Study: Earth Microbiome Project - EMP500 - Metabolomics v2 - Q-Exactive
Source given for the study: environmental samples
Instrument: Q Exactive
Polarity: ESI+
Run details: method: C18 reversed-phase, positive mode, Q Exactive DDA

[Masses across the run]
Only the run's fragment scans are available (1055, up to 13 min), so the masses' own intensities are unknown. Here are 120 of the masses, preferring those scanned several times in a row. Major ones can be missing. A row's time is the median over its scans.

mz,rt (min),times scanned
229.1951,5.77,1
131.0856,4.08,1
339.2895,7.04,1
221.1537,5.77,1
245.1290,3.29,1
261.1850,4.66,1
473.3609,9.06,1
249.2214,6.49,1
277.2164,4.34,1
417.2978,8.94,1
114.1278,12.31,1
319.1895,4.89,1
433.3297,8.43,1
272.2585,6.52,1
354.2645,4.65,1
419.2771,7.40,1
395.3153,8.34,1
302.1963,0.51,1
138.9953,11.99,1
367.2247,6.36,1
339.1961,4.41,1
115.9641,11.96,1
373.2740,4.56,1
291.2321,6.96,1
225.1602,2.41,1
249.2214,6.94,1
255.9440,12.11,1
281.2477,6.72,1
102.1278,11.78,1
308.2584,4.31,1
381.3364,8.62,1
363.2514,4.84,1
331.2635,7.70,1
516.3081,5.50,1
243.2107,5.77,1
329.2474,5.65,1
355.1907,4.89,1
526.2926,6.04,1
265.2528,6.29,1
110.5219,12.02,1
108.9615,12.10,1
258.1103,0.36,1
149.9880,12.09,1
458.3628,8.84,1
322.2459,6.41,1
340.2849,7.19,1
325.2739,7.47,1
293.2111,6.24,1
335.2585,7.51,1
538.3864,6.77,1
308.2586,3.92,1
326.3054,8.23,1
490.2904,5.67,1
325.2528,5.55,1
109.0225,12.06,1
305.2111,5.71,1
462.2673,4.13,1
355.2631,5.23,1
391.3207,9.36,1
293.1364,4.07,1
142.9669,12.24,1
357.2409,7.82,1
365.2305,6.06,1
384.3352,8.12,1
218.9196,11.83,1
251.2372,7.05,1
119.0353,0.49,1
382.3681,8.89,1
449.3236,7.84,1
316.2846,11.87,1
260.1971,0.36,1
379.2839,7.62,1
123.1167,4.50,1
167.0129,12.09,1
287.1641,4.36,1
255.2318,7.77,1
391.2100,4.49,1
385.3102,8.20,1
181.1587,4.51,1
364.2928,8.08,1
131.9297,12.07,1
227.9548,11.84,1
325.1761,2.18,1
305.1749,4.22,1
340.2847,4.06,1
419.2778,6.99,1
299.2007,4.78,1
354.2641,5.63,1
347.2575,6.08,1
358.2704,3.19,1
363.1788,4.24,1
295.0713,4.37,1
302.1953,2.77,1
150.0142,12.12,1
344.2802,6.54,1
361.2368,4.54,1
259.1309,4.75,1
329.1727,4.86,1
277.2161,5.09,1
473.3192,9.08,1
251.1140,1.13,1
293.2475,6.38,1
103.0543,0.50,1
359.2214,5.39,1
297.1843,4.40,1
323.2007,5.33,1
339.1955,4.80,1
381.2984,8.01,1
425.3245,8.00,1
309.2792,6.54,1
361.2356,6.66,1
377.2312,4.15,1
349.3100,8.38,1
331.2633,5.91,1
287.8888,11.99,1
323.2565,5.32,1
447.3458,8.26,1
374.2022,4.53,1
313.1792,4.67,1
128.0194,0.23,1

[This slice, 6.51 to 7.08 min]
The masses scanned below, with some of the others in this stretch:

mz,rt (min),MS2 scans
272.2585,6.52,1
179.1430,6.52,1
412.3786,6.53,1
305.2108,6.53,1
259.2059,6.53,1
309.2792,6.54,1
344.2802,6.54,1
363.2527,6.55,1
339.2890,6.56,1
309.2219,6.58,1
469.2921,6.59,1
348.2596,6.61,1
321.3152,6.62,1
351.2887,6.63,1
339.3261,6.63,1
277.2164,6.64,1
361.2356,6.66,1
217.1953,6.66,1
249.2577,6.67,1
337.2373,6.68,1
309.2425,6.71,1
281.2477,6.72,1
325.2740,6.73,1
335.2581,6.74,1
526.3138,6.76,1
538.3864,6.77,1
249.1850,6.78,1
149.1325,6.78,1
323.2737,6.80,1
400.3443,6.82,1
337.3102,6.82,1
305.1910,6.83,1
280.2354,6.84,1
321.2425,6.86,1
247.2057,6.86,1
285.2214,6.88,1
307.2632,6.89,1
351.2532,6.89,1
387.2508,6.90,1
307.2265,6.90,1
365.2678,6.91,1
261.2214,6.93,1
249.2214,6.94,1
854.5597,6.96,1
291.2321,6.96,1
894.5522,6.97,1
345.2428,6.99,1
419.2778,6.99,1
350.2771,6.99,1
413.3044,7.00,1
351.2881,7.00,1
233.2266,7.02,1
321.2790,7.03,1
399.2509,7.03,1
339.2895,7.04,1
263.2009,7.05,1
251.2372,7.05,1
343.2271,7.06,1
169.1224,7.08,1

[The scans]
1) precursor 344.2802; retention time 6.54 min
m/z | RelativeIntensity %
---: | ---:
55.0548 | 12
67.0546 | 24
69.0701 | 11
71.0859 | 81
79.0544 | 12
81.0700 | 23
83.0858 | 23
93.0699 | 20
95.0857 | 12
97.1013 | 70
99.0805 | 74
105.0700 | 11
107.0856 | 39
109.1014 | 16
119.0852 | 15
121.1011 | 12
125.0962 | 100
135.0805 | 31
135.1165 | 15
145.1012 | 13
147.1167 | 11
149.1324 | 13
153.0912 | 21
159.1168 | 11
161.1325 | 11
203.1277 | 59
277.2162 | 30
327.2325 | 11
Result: Ion C19H38NO4+, likely [M+NH4]+ of C19H34O4; structure open.
Peaks:
- 55.0548: C4H7+
- 67.0546: C5H7+
- 69.0701: C5H9+
- 71.0859: C5H11+
- 79.0544: C6H7+
- 81.0700: C6H9+
- 83.0858: C6H11+
- 93.0699: C7H9+
- 95.0857: C7H11+
- 97.1013: C7H13+
- 99.0805: C6H11O+
- 105.0700: C8H9+
- 107.0856: C8H11+
- 109.1014: C8H13+
- 119.0852: C9H11+
- 125.0962: C8H13O+
- 135.0805: C9H11O+
- 149.1324: C11H17+
- 153.0912: C9H13O2+
- 159.1168: C12H15+
- 161.1325: C12H17+
- 203.1277: C10H19O4+ loss of C9H19N
- 277.2162: C18H29O2+

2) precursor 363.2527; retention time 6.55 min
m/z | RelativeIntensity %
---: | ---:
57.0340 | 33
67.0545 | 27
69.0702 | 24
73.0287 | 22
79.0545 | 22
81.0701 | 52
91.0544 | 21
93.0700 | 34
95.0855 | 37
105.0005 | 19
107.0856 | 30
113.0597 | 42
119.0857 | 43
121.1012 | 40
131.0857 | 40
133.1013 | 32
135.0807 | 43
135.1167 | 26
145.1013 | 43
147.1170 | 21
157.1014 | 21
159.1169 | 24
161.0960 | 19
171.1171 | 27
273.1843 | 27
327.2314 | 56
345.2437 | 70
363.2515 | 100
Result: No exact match. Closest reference: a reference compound, CC(CCC(=O)O)C1CCC2C3CC(=O)C4CC(O)CCC4(C)C3CCC12C ([M+H]+ 391.2843), shifted by -28.0313 (-C2H4). So [M+H]+ of C22H34O4. The link is tentative.
Peaks:
- 57.0340: C3H5O+
- 67.0545: C5H7+
- 69.0702: C5H9+
- 73.0287: C3H5O2+
- 79.0545: C6H7+
- 81.0701: C6H9+
- 91.0544: C7H7+
- 93.0700: C7H9+
- 95.0855: C7H11+
- 107.0856: C8H11+
- 119.0857: C9H11+
- 135.0807: C9H11O+
- 157.1014: C12H13+
- 159.1169: C12H15+
- 161.0960: C11H13O+
- 171.1171: C13H15+ loss of C9H20O4
- 327.2314: C22H31O2+ loss of 2 H2O
- 363.2515: precursor

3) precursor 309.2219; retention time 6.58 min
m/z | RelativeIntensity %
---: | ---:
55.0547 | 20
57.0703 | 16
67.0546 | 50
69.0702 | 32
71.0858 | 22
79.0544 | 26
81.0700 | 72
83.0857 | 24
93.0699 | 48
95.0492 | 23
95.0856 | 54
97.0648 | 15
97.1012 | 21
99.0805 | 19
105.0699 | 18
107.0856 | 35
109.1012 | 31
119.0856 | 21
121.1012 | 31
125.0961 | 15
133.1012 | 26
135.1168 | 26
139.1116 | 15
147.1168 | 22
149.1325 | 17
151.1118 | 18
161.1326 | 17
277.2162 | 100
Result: Ion formula probably C22H29O+. This scan alone may not settle the call.
Chance of each structure:
- CC(C=CC=C(C)C=CC1C(C)=CC(O)CC1(C)C)=CC=CC=O as [M+H-H2O]+ 0.14
- CC(C=CC=C(C)C=CC=CC1=C(C)C=CCC1(C)C)=CC=O as [M+H]+ 0.08
- 2,6,11,15-tetramethyloctadeca-2,4,6,8,10,12,14,16-octaenal, CC=CC(C)=CC=CC(C)=CC=CC=C(C)C=CC=C(C)C=O as [M+H]+ 0.03
- none of these 0.75
Peaks:
- 55.0547: C4H7+
- 57.0703: C4H9+
- 67.0546: C5H7+
- 69.0702: C5H9+
- 71.0858: C5H11+
- 79.0544: C6H7+
- 81.0700: C6H9+
- 83.0857: C6H11+
- 93.0699: C7H9+
- 95.0492: C6H7O+
- 95.0856: C7H11+
- 97.0648: C6H9O+
- 97.1012: C7H13+
- 99.0805: C6H11O+
- 105.0699: C8H9+
- 107.0856: C8H11+
- 109.1012: C8H13+
- 119.0856: C9H11+ loss of C13H18O
- 125.0961: C8H13O+ loss of C14H16
- 139.1116: C9H15O+ loss of C13H14
- 149.1325: C11H17+ loss of C11H12O
- 151.1118: C10H15O+ loss of C12H14
- 161.1326: C12H17+ loss of C10H12O

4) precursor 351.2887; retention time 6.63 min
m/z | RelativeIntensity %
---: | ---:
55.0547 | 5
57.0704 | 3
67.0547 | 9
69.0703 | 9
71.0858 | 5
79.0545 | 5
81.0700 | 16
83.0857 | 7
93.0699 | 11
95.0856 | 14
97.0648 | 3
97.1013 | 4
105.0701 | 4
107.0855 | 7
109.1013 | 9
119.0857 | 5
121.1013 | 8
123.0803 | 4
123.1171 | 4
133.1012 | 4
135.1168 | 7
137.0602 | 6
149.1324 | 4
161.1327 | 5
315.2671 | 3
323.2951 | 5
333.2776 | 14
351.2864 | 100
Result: Mass differences fit H2O to 333.2776, 2 H2O to 315.2671. Fragments with one fitting formula: 161.1327 C12H17+, 149.1324 C11H17+, 137.0602 C8H9O2+, 123.1171 C9H15+, 123.0803 C8H11O+, 119.0857 C9H11+, 109.1013 C8H13+, 107.0855 C8H11+, 105.0701 C8H9+, 97.1013 C7H13+, 97.0648 C6H9O+, 95.0856 C7H11+, 93.0699 C7H9+, 83.0857 C6H11+, 81.0700 C6H9+, 79.0545 C6H7+, 71.0858 C5H11+, 69.0703 C5H9+, 67.0547 C5H7+, 57.0704 C4H9+, 55.0547 C4H7+.

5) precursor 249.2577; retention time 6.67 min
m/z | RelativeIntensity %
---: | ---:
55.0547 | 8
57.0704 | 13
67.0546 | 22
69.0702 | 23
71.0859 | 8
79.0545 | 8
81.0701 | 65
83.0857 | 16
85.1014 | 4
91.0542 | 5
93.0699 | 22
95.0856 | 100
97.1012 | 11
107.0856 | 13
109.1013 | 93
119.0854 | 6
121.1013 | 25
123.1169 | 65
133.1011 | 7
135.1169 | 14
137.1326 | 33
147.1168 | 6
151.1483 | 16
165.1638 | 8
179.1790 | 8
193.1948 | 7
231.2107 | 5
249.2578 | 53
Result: Ion formula C18H33+; adduct and structure open.
Peaks:
- 55.0547: C4H7+ loss of C14H26
- 57.0704: C4H9+ loss of C14H24
- 67.0546: C5H7+ loss of C13H26
- 69.0702: C5H9+ loss of C13H24
- 71.0859: C5H11+ loss of C13H22
- 79.0545: C6H7+ loss of C12H26
- 81.0701: C6H9+ loss of C12H24
- 83.0857: C6H11+ loss of C12H22
- 93.0699: C7H9+ loss of C11H24
- 95.0856: C7H11+ loss of C11H22
- 97.1012: C7H13+ loss of C11H20
- 107.0856: C8H11+ loss of C10H22
- 109.1013: C8H13+ loss of C10H20
- 123.1169: C9H15+ loss of C9H18
- 137.1326: C10H17+ loss of C8H16
- 151.1483: C11H19+ loss of C7H14
- 165.1638: C12H21+ loss of C6H12
- 179.1790: C13H23+ loss of C5H10
- 193.1948: C14H25+ loss of C4H8
- 249.2578: precursor

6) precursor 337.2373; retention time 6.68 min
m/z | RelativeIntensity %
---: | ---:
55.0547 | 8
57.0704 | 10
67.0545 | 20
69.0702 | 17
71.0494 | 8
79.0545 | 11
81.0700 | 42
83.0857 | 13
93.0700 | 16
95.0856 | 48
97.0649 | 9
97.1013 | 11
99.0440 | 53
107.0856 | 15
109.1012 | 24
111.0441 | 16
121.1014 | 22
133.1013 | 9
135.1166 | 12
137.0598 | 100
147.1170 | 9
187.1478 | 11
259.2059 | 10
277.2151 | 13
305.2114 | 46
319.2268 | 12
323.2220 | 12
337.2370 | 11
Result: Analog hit: FA 20:4 | [M+H]+ | delta +31.9898 | +O2. Likely C20H32O4, observed as [M+H]+. The link is tentative.
Peaks:
- 55.0547: C4H7+
- 57.0704: C4H9+
- 67.0545: C5H7+
- 69.0702: C5H9+
- 79.0545: C6H7+
- 81.0700: C6H9+
- 83.0857: C6H11+
- 93.0700: C7H9+
- 95.0856: C7H11+
- 97.1013: C7H13+
- 99.0440: C5H7O2+
- 107.0856: C8H11+
- 109.1012: C8H13+
- 111.0441: C6H7O2+
- 137.0598: C8H9O2+
- 305.2114: C19H29O3+ loss of CH4O
- 319.2268: C20H31O3+ loss of H2O
- 337.2370: precursor

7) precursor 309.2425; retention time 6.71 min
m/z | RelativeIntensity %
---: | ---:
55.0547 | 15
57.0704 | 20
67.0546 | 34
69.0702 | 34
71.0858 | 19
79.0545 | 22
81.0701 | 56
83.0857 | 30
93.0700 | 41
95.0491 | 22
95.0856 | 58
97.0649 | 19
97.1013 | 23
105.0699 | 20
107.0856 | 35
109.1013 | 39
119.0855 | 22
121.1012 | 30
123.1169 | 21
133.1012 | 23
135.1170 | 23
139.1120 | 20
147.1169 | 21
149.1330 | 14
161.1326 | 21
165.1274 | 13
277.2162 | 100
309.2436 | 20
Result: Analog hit: FA 18:1;O methyl ester | [M+H-H2O]+ | delta +13.9793 | +O -H2. That gives C19H33O3+. Probably CH2 oxidized to a carbonyl; the site is not known. The link is tentative.
Peaks:
- 55.0547: C4H7+
- 57.0704: C4H9+
- 67.0546: C5H7+
- 69.0702: C5H9+
- 71.0858: C5H11+
- 79.0545: C6H7+
- 81.0701: C6H9+
- 83.0857: C6H11+
- 93.0700: C7H9+
- 95.0491: C6H7O+
- 95.0856: C7H11+
- 97.0649: C6H9O+
- 97.1013: C7H13+
- 105.0699: C8H9+
- 107.0856: C8H11+
- 109.1013: C8H13+
- 119.0855: C9H11+ loss of C10H22O3
- 123.1169: C9H15+ loss of C10H18O3
- 139.1120: C9H15O+ loss of C10H18O2
- 149.1330: C11H17+ loss of C8H16O3
- 161.1326: C12H17+ loss of C7H16O3
- 165.1274: C11H17O+ loss of C8H16O2
- 277.2162: C18H29O2+ loss of CH4O
- 309.2436: precursor

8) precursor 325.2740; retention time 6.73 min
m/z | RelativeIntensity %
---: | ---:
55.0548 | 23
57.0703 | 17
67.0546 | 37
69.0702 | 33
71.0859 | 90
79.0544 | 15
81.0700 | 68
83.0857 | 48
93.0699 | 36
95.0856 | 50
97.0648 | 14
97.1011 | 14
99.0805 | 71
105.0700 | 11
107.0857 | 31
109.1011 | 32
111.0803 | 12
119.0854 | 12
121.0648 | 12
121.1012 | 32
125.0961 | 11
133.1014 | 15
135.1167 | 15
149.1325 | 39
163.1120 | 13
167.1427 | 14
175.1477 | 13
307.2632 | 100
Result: Level 3: related to FA 18:2;O, with +C2H4 (+28.0313 Da). Likely C20H36O3, observed as [M+H]+. Likely change: C2H4 more (chain two carbons longer, or two methyls). The link is tentative.
Peaks:
- 55.0548: C4H7+
- 57.0703: C4H9+
- 67.0546: C5H7+
- 69.0702: C5H9+
- 71.0859: C5H11+
- 79.0544: C6H7+
- 81.0700: C6H9+
- 83.0857: C6H11+
- 93.0699: C7H9+
- 95.0856: C7H11+
- 97.0648: C6H9O+
- 97.1011: C7H13+
- 99.0805: C6H11O+
- 105.0700: C8H9+
- 107.0857: C8H11+
- 109.1011: C8H13+
- 111.0803: C7H11O+
- 119.0854: C9H11+
- 125.0961: C8H13O+
- 149.1325: C11H17+ loss of C9H20O3
- 163.1120: C11H15O+
- 167.1427: C11H19O+ loss of C9H18O2
- 175.1477: C13H19+
- 307.2632: C20H35O2+ loss of H2O

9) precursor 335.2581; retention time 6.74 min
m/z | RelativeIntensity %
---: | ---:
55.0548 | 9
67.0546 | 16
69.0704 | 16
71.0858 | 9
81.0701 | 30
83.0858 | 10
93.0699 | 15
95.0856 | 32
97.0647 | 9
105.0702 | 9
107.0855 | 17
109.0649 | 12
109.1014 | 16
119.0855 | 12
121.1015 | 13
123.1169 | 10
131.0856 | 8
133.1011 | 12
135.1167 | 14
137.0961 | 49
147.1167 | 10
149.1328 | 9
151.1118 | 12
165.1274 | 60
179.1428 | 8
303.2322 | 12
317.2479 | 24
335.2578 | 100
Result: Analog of FA 18:4; mass difference +58.0419, +C3H6O. Likely C21H34O3, observed as [M+H]+. Treat the relationship as a lead only.
Peaks:
- 55.0548: C4H7+
- 67.0546: C5H7+
- 69.0704: C5H9+
- 71.0858: C5H11+
- 81.0701: C6H9+
- 83.0858: C6H11+
- 93.0699: C7H9+
- 95.0856: C7H11+
- 97.0647: C6H9O+
- 105.0702: C8H9+
- 107.0855: C8H11+
- 109.0649: C7H9O+
- 109.1014: C8H13+
- 119.0855: C9H11+
- 123.1169: C9H15+
- 137.0961: C9H13O+ loss of C12H22O2
- 149.1328: C11H17+ loss of C10H18O3
- 151.1118: C10H15O+ loss of C11H20O2
- 165.1274: C11H17O+ loss of C10H18O2
- 179.1428: C12H19O+ loss of C9H16O2
- 317.2479: C21H33O2+ loss of H2O
- 335.2578: precursor

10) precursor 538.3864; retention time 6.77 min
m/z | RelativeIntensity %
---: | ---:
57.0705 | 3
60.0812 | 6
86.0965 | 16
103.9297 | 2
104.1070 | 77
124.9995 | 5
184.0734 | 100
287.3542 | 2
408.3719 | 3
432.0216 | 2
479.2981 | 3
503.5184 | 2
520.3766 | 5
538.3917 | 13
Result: LPC 19:0, C27H56NO7P, [M+H]+; lysophosphatidylcholine by its class-specific fragments. Branching and the place of the chain on the backbone are not determined.
Peaks:
- 60.0812: C3H10N+
- 86.0965: C5H12N+
- 104.1070: C5H14NO+
- 124.9995: C2H6O4P+
- 184.0734: C5H15NO4P+
- 520.3766: C27H55NO6P+ loss of H2O
- 538.3917: precursor

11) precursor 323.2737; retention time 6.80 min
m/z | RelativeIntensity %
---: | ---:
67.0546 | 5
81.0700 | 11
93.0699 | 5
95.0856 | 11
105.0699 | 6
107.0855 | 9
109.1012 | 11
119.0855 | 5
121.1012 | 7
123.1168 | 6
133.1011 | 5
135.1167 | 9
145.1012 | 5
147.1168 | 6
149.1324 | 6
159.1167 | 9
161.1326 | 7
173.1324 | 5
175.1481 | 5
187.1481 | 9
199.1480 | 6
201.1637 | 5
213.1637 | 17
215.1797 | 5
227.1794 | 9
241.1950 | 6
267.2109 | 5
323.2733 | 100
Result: Ion formula C24H35+; adduct and structure open.
Peaks:
- 67.0546: C5H7+
- 81.0700: C6H9+
- 93.0699: C7H9+
- 95.0856: C7H11+
- 105.0699: C8H9+
- 107.0855: C8H11+
- 109.1012: C8H13+
- 119.0855: C9H11+
- 123.1168: C9H15+
- 149.1324: C11H17+ loss of C13H18
- 159.1167: C12H15+ loss of C12H20
- 161.1326: C12H17+ loss of C12H18
- 173.1324: C13H17+ loss of C11H18
- 175.1481: C13H19+ loss of C11H16
- 187.1481: C14H19+ loss of C10H16
- 199.1480: C15H19+ loss of C9H16
- 201.1637: C15H21+ loss of C9H14
- 213.1637: C16H21+ loss of C8H14
- 215.1797: C16H23+ loss of C8H12
- 227.1794: C17H23+ loss of C7H12
- 241.1950: C18H25+ loss of C6H10
- 267.2109: C20H27+ loss of C4H8
- 323.2733: precursor

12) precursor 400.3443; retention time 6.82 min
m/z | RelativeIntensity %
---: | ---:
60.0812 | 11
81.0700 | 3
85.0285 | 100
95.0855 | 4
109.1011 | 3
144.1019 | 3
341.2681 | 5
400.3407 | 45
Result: Fragments with one fitting formula: 85.0285 C4H5O2+, 60.0812 C3H10N+. Possible markers: 85.0285 (the acylcarnitine marker).

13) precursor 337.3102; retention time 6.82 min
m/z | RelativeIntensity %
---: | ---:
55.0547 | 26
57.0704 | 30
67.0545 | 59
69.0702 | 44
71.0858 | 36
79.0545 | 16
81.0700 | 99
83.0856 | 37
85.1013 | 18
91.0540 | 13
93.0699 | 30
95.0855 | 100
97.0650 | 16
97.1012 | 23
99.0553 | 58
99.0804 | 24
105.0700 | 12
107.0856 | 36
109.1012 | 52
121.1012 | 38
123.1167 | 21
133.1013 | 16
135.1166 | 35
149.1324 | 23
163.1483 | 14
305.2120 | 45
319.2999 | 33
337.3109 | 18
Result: Ion formula C22H41O2+; adduct and structure open.
Peaks:
- 55.0547: C4H7+
- 57.0704: C4H9+
- 67.0545: C5H7+
- 69.0702: C5H9+
- 71.0858: C5H11+
- 79.0545: C6H7+
- 81.0700: C6H9+
- 83.0856: C6H11+
- 85.1013: C6H13+
- 91.0540: C7H7+
- 93.0699: C7H9+
- 95.0855: C7H11+
- 97.0650: C6H9O+
- 97.1012: C7H13+
- 99.0804: C6H11O+
- 105.0700: C8H9+
- 107.0856: C8H11+
- 109.1012: C8H13+
- 123.1167: C9H15+
- 149.1324: C11H17+ loss of C11H24O2
- 163.1483: C12H19+ loss of C10H22O2
- 319.2999: C22H39O+ loss of H2O
- 337.3109: precursor

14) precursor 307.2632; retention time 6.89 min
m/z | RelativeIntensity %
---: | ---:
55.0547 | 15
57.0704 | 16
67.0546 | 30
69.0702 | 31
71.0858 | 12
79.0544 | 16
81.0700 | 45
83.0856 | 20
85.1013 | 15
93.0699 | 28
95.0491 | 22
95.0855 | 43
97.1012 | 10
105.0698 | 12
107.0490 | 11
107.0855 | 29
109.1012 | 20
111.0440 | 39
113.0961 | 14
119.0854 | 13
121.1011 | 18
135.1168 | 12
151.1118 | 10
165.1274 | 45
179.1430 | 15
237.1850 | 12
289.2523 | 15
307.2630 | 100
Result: Ion formula C20H35O2+; adduct and structure open.
Peaks:
- 55.0547: C4H7+
- 57.0704: C4H9+
- 67.0546: C5H7+
- 69.0702: C5H9+
- 71.0858: C5H11+
- 79.0544: C6H7+
- 81.0700: C6H9+
- 83.0856: C6H11+
- 85.1013: C6H13+
- 93.0699: C7H9+
- 95.0491: C6H7O+
- 95.0855: C7H11+
- 97.1012: C7H13+
- 105.0698: C8H9+
- 107.0490: C7H7O+
- 107.0855: C8H11+
- 109.1012: C8H13+ loss of C12H22O2
- 111.0440: C6H7O2+ loss of C14H28
- 113.0961: C7H13O+ loss of C13H22O
- 119.0854: C9H11+ loss of C11H24O2
- 151.1118: C10H15O+ loss of C10H20O
- 165.1274: C11H17O+ loss of C9H18O
- 179.1430: C12H19O+ loss of C8H16O
- 237.1850: C15H25O2+ loss of C5H10
- 289.2523: C20H33O+ loss of H2O
- 307.2630: precursor

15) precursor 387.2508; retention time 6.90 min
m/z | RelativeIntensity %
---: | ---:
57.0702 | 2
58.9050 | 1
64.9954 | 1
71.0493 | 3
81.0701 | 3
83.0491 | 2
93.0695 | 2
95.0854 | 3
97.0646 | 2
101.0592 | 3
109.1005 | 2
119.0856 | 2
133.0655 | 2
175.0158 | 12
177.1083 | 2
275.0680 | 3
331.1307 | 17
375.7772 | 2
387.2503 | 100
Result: Ion formula C22H36NaO4+; adduct and structure open. Another ion of the same compound would help confirm this.

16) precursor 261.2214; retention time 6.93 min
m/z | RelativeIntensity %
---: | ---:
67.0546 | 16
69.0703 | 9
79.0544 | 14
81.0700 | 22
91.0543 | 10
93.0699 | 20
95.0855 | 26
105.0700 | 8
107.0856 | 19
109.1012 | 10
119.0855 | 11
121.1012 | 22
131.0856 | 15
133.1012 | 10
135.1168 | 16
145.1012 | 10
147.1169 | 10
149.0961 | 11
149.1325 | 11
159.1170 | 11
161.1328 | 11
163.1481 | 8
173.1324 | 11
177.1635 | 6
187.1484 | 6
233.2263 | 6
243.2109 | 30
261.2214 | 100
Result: Tentatively the lipid FA 18:3 (C18H30O2, [M+H-H2O]+).
Peaks:
- 67.0546: C5H7+ loss of C13H22O
- 69.0703: C5H9+ loss of C13H20O
- 79.0544: C6H7+ loss of C12H22O
- 81.0700: C6H9+ loss of C12H20O
- 91.0543: C7H7+ loss of C11H22O
- 93.0699: C7H9+ loss of C11H20O
- 95.0855: C7H11+ loss of C11H18O
- 105.0700: C8H9+ loss of C10H20O
- 107.0856: C8H11+ loss of C10H18O
- 109.1012: C8H13+ loss of C10H16O
- 119.0855: C9H11+ loss of C9H18O
- 149.0961: C10H13O+ loss of C8H16
- 149.1325: C11H17+ loss of C7H12O
- 159.1170: C12H15+ loss of C6H14O
- 161.1328: C12H17+ loss of C6H12O
- 163.1481: C12H19+ loss of C6H10O
- 173.1324: C13H17+ loss of C5H12O
- 177.1635: C13H21+ loss of C5H8O
- 187.1484: C14H19+ loss of C4H10O
- 233.2263: C17H29+ loss of CO
- 243.2109: C18H27+ loss of H2O
- 261.2214: precursor

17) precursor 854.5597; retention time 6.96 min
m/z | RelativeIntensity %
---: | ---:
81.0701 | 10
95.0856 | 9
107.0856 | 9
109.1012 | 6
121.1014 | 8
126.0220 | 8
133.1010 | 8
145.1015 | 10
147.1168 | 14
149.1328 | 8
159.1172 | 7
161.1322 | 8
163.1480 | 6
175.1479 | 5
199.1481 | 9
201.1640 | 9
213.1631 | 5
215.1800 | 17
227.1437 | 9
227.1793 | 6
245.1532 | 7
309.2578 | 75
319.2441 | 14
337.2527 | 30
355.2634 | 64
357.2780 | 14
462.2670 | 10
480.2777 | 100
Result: Fragments with one fitting formula: 163.1480 C12H19+, 161.1322 C12H17+, 159.1172 C12H15+, 149.1328 C11H17+, 109.1012 C8H13+, 107.0856 C8H11+, 95.0856 C7H11+, 81.0701 C6H9+.

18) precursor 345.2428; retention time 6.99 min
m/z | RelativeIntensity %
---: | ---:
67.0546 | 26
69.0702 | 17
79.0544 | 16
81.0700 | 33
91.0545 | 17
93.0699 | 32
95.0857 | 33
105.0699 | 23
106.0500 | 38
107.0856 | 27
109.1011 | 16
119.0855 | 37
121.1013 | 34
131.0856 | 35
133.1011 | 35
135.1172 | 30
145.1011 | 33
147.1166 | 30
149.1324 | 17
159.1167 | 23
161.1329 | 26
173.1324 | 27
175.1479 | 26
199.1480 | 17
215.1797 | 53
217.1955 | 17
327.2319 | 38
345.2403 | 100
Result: Mass differences fit H2O to 327.2319. Fragments with one fitting formula: 173.1324 C13H17+, 161.1329 C12H17+, 159.1167 C12H15+, 149.1324 C11H17+, 119.0855 C9H11+, 109.1011 C8H13+, 107.0856 C8H11+, 106.0500 C3H8NO3+, 105.0699 C8H9+, 95.0857 C7H11+, 93.0699 C7H9+, 91.0545 C7H7+, 81.0700 C6H9+, 79.0544 C6H7+, 69.0702 C5H9+, 67.0546 C5H7+. Possible markers: 91.0545 (benzyl or tropylium).

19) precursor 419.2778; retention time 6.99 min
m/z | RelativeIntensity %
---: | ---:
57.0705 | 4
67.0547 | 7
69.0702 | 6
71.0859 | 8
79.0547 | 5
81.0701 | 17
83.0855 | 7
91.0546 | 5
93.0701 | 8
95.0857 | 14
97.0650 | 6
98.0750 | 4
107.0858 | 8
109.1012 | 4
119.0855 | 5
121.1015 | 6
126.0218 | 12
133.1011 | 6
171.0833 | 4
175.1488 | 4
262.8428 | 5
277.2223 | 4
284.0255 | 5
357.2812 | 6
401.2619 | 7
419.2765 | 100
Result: Fragments with one fitting formula: 119.0855 C9H11+, 109.1012 C8H13+, 107.0858 C8H11+, 97.0650 C6H9O+, 95.0857 C7H11+, 93.0701 C7H9+, 91.0546 C7H7+, 83.0855 C6H11+, 81.0701 C6H9+, 79.0547 C6H7+, 71.0859 C5H11+, 69.0702 C5H9+, 67.0547 C5H7+. Possible markers: 91.0546 (benzyl or tropylium).

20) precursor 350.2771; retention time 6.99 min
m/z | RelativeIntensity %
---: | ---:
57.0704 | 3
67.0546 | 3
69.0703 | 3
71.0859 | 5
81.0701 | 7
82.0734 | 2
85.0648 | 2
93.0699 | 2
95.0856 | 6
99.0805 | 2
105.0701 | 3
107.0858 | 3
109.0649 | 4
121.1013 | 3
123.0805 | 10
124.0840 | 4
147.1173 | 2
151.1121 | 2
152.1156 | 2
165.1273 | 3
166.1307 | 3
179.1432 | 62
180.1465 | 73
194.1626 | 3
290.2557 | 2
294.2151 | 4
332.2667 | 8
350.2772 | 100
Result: Ion formula C22H37O3+; adduct and structure open. The selected precursor is its M+1 isotope peak.

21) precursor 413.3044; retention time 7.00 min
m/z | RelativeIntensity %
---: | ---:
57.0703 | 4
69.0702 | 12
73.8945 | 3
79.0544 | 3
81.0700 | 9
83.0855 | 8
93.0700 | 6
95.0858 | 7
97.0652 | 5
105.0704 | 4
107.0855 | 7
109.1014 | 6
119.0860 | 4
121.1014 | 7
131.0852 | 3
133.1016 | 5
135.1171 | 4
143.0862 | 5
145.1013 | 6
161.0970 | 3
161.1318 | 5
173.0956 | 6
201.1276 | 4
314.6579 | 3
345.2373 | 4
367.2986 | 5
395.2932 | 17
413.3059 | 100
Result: Ion formula probably C27H41O3+.
Peaks:
- 57.0703: C4H9+
- 69.0702: C5H9+
- 79.0544: C6H7+
- 81.0700: C6H9+
- 83.0855: C6H11+
- 93.0700: C7H9+
- 95.0858: C7H11+
- 97.0652: C6H9O+
- 105.0704: C8H9+
- 107.0855: C8H11+
- 109.1014: C8H13+
- 119.0860: C9H11+
- 143.0862: C11H11+
- 161.0970: C11H13O+
- 161.1318: C12H17+
- 173.0956: C12H13O+
- 201.1276: C14H17O+
- 367.2986: C26H39O+ loss of CH2O2
- 413.3059: precursor

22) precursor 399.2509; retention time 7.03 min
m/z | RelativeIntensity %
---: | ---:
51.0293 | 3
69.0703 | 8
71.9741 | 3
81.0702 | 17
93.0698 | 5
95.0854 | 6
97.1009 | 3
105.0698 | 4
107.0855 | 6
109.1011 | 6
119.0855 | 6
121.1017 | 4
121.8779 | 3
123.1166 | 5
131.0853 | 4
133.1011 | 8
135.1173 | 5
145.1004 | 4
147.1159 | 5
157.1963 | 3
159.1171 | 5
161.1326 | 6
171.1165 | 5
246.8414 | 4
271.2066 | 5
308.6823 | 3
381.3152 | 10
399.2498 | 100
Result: Ion formula probably C23H36NaO4+. Another ion of the same compound would help confirm this.
Peaks:
- 69.0703: C5H9+
- 81.0702: C6H9+
- 93.0698: C7H9+
- 95.0854: C7H11+
- 97.1009: C7H13+
- 105.0698: C8H9+
- 107.0855: C8H11+
- 109.1011: C8H13+
- 119.0855: C9H11+
- 123.1166: C9H15+
- 159.1171: C12H15+
- 161.1326: C12H17+
- 171.1165: C13H15+
- 271.2066: C19H27O+ loss of C4H9NaO3
- 399.2498: precursor

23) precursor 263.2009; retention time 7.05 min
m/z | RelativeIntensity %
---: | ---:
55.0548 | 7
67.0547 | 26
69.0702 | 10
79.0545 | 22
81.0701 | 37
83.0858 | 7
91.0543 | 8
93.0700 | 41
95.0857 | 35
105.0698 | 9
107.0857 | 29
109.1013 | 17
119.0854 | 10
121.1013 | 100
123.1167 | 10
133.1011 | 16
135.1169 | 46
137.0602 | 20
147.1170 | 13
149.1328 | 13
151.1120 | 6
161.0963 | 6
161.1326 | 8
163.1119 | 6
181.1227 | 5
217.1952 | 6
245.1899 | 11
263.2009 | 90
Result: Tentatively the lipid FA 17:3;O (C17H28O3, [M+H-H2O]+).
Peaks:
- 55.0548: C4H7+
- 67.0547: C5H7+ loss of C12H20O2
- 69.0702: C5H9+ loss of C12H18O2
- 79.0545: C6H7+ loss of C11H20O2
- 81.0701: C6H9+ loss of C11H18O2
- 83.0858: C6H11+ loss of C11H16O2
- 91.0543: C7H7+ loss of C10H20O2
- 93.0700: C7H9+ loss of C10H18O2
- 95.0857: C7H11+ loss of C10H16O2
- 105.0698: C8H9+ loss of C9H18O2
- 107.0857: C8H11+ loss of C9H16O2
- 109.1013: C8H13+ loss of C9H14O2
- 119.0854: C9H11+ loss of C8H16O2
- 123.1167: C9H15+ loss of C8H12O2
- 137.0602: C8H9O2+ loss of C9H18
- 149.1328: C11H17+ loss of C6H10O2
- 151.1120: C10H15O+ loss of C7H12O
- 161.0963: C11H13O+ loss of C6H14O
- 161.1326: C12H17+ loss of C5H10O2
- 163.1119: C11H15O+ loss of C6H12O
- 181.1227: C11H17O2+ loss of C6H10
- 217.1952: C16H25+ loss of CH2O2
- 245.1899: C17H25O+ loss of H2O
- 263.2009: precursor

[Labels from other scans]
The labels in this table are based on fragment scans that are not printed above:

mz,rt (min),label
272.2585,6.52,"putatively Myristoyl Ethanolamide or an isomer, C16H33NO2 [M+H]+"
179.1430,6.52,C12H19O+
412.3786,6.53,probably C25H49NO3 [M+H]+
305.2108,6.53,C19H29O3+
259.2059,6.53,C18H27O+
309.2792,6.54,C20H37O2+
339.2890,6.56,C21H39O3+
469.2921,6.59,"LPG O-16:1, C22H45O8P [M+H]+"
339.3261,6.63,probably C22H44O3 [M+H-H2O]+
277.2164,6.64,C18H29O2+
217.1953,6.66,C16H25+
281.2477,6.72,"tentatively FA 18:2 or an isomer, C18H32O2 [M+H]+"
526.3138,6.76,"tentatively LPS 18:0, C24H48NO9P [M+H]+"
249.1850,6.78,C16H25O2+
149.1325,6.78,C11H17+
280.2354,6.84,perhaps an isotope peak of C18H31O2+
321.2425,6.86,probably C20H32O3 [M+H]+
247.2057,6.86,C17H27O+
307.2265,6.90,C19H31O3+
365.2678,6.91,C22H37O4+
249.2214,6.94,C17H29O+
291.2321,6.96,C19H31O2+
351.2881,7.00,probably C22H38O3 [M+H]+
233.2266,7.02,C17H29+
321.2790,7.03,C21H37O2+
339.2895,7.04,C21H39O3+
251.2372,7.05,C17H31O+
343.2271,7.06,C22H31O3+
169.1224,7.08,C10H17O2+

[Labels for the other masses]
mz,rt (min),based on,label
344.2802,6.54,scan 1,probably C19H34O4 [M+NH4]+
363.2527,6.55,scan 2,probably C22H34O4 [M+H]+
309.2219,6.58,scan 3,tentatively C22H29O+
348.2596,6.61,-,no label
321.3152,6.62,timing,probably [M+H-2H2O]+ of the molecule that gives 339.3261 (C22H44O3)
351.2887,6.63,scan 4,no label
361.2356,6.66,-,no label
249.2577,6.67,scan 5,C18H33+
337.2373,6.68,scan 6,probably C20H32O4 [M+H]+
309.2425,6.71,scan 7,C19H33O3+
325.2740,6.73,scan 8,probably C20H36O3 [M+H]+
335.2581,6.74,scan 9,probably C21H34O3 [M+H]+
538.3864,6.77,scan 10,"LPC 19:0, C27H56NO7P [M+H]+"
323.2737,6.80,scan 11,C24H35+
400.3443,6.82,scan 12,no label
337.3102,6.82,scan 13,C22H41O2+
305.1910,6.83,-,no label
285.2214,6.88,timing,probably [M+H-2H2O]+ of the molecule that gives 321.2425 (C20H32O3)
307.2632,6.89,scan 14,C20H35O2+
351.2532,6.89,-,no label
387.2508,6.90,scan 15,probably C22H36NaO4+
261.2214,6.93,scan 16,"tentatively FA 18:3, C18H30O2 [M+H-H2O]+"
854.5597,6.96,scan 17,no label
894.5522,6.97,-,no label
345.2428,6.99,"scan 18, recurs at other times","no label (perhaps background, or a peak's tail)"
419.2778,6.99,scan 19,no label
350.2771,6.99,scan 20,perhaps an isotope peak of C22H37O3+
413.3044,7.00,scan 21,tentatively C27H41O3+
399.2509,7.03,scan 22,tentatively C23H36NaO4+
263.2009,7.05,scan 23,"tentatively FA 17:3;O, C17H28O3 [M+H-H2O]+"

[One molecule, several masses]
- At 6.63 min, 2 masses probably come from one molecule, C22H44O3: 339.3261 [M+H-H2O]+ and 321.3152 [M+H-2H2O]+.
- At 6.86 min, 2 masses probably come from one molecule, C20H32O3: 321.2425 [M+H]+ and 285.2214 [M+H-2H2O]+.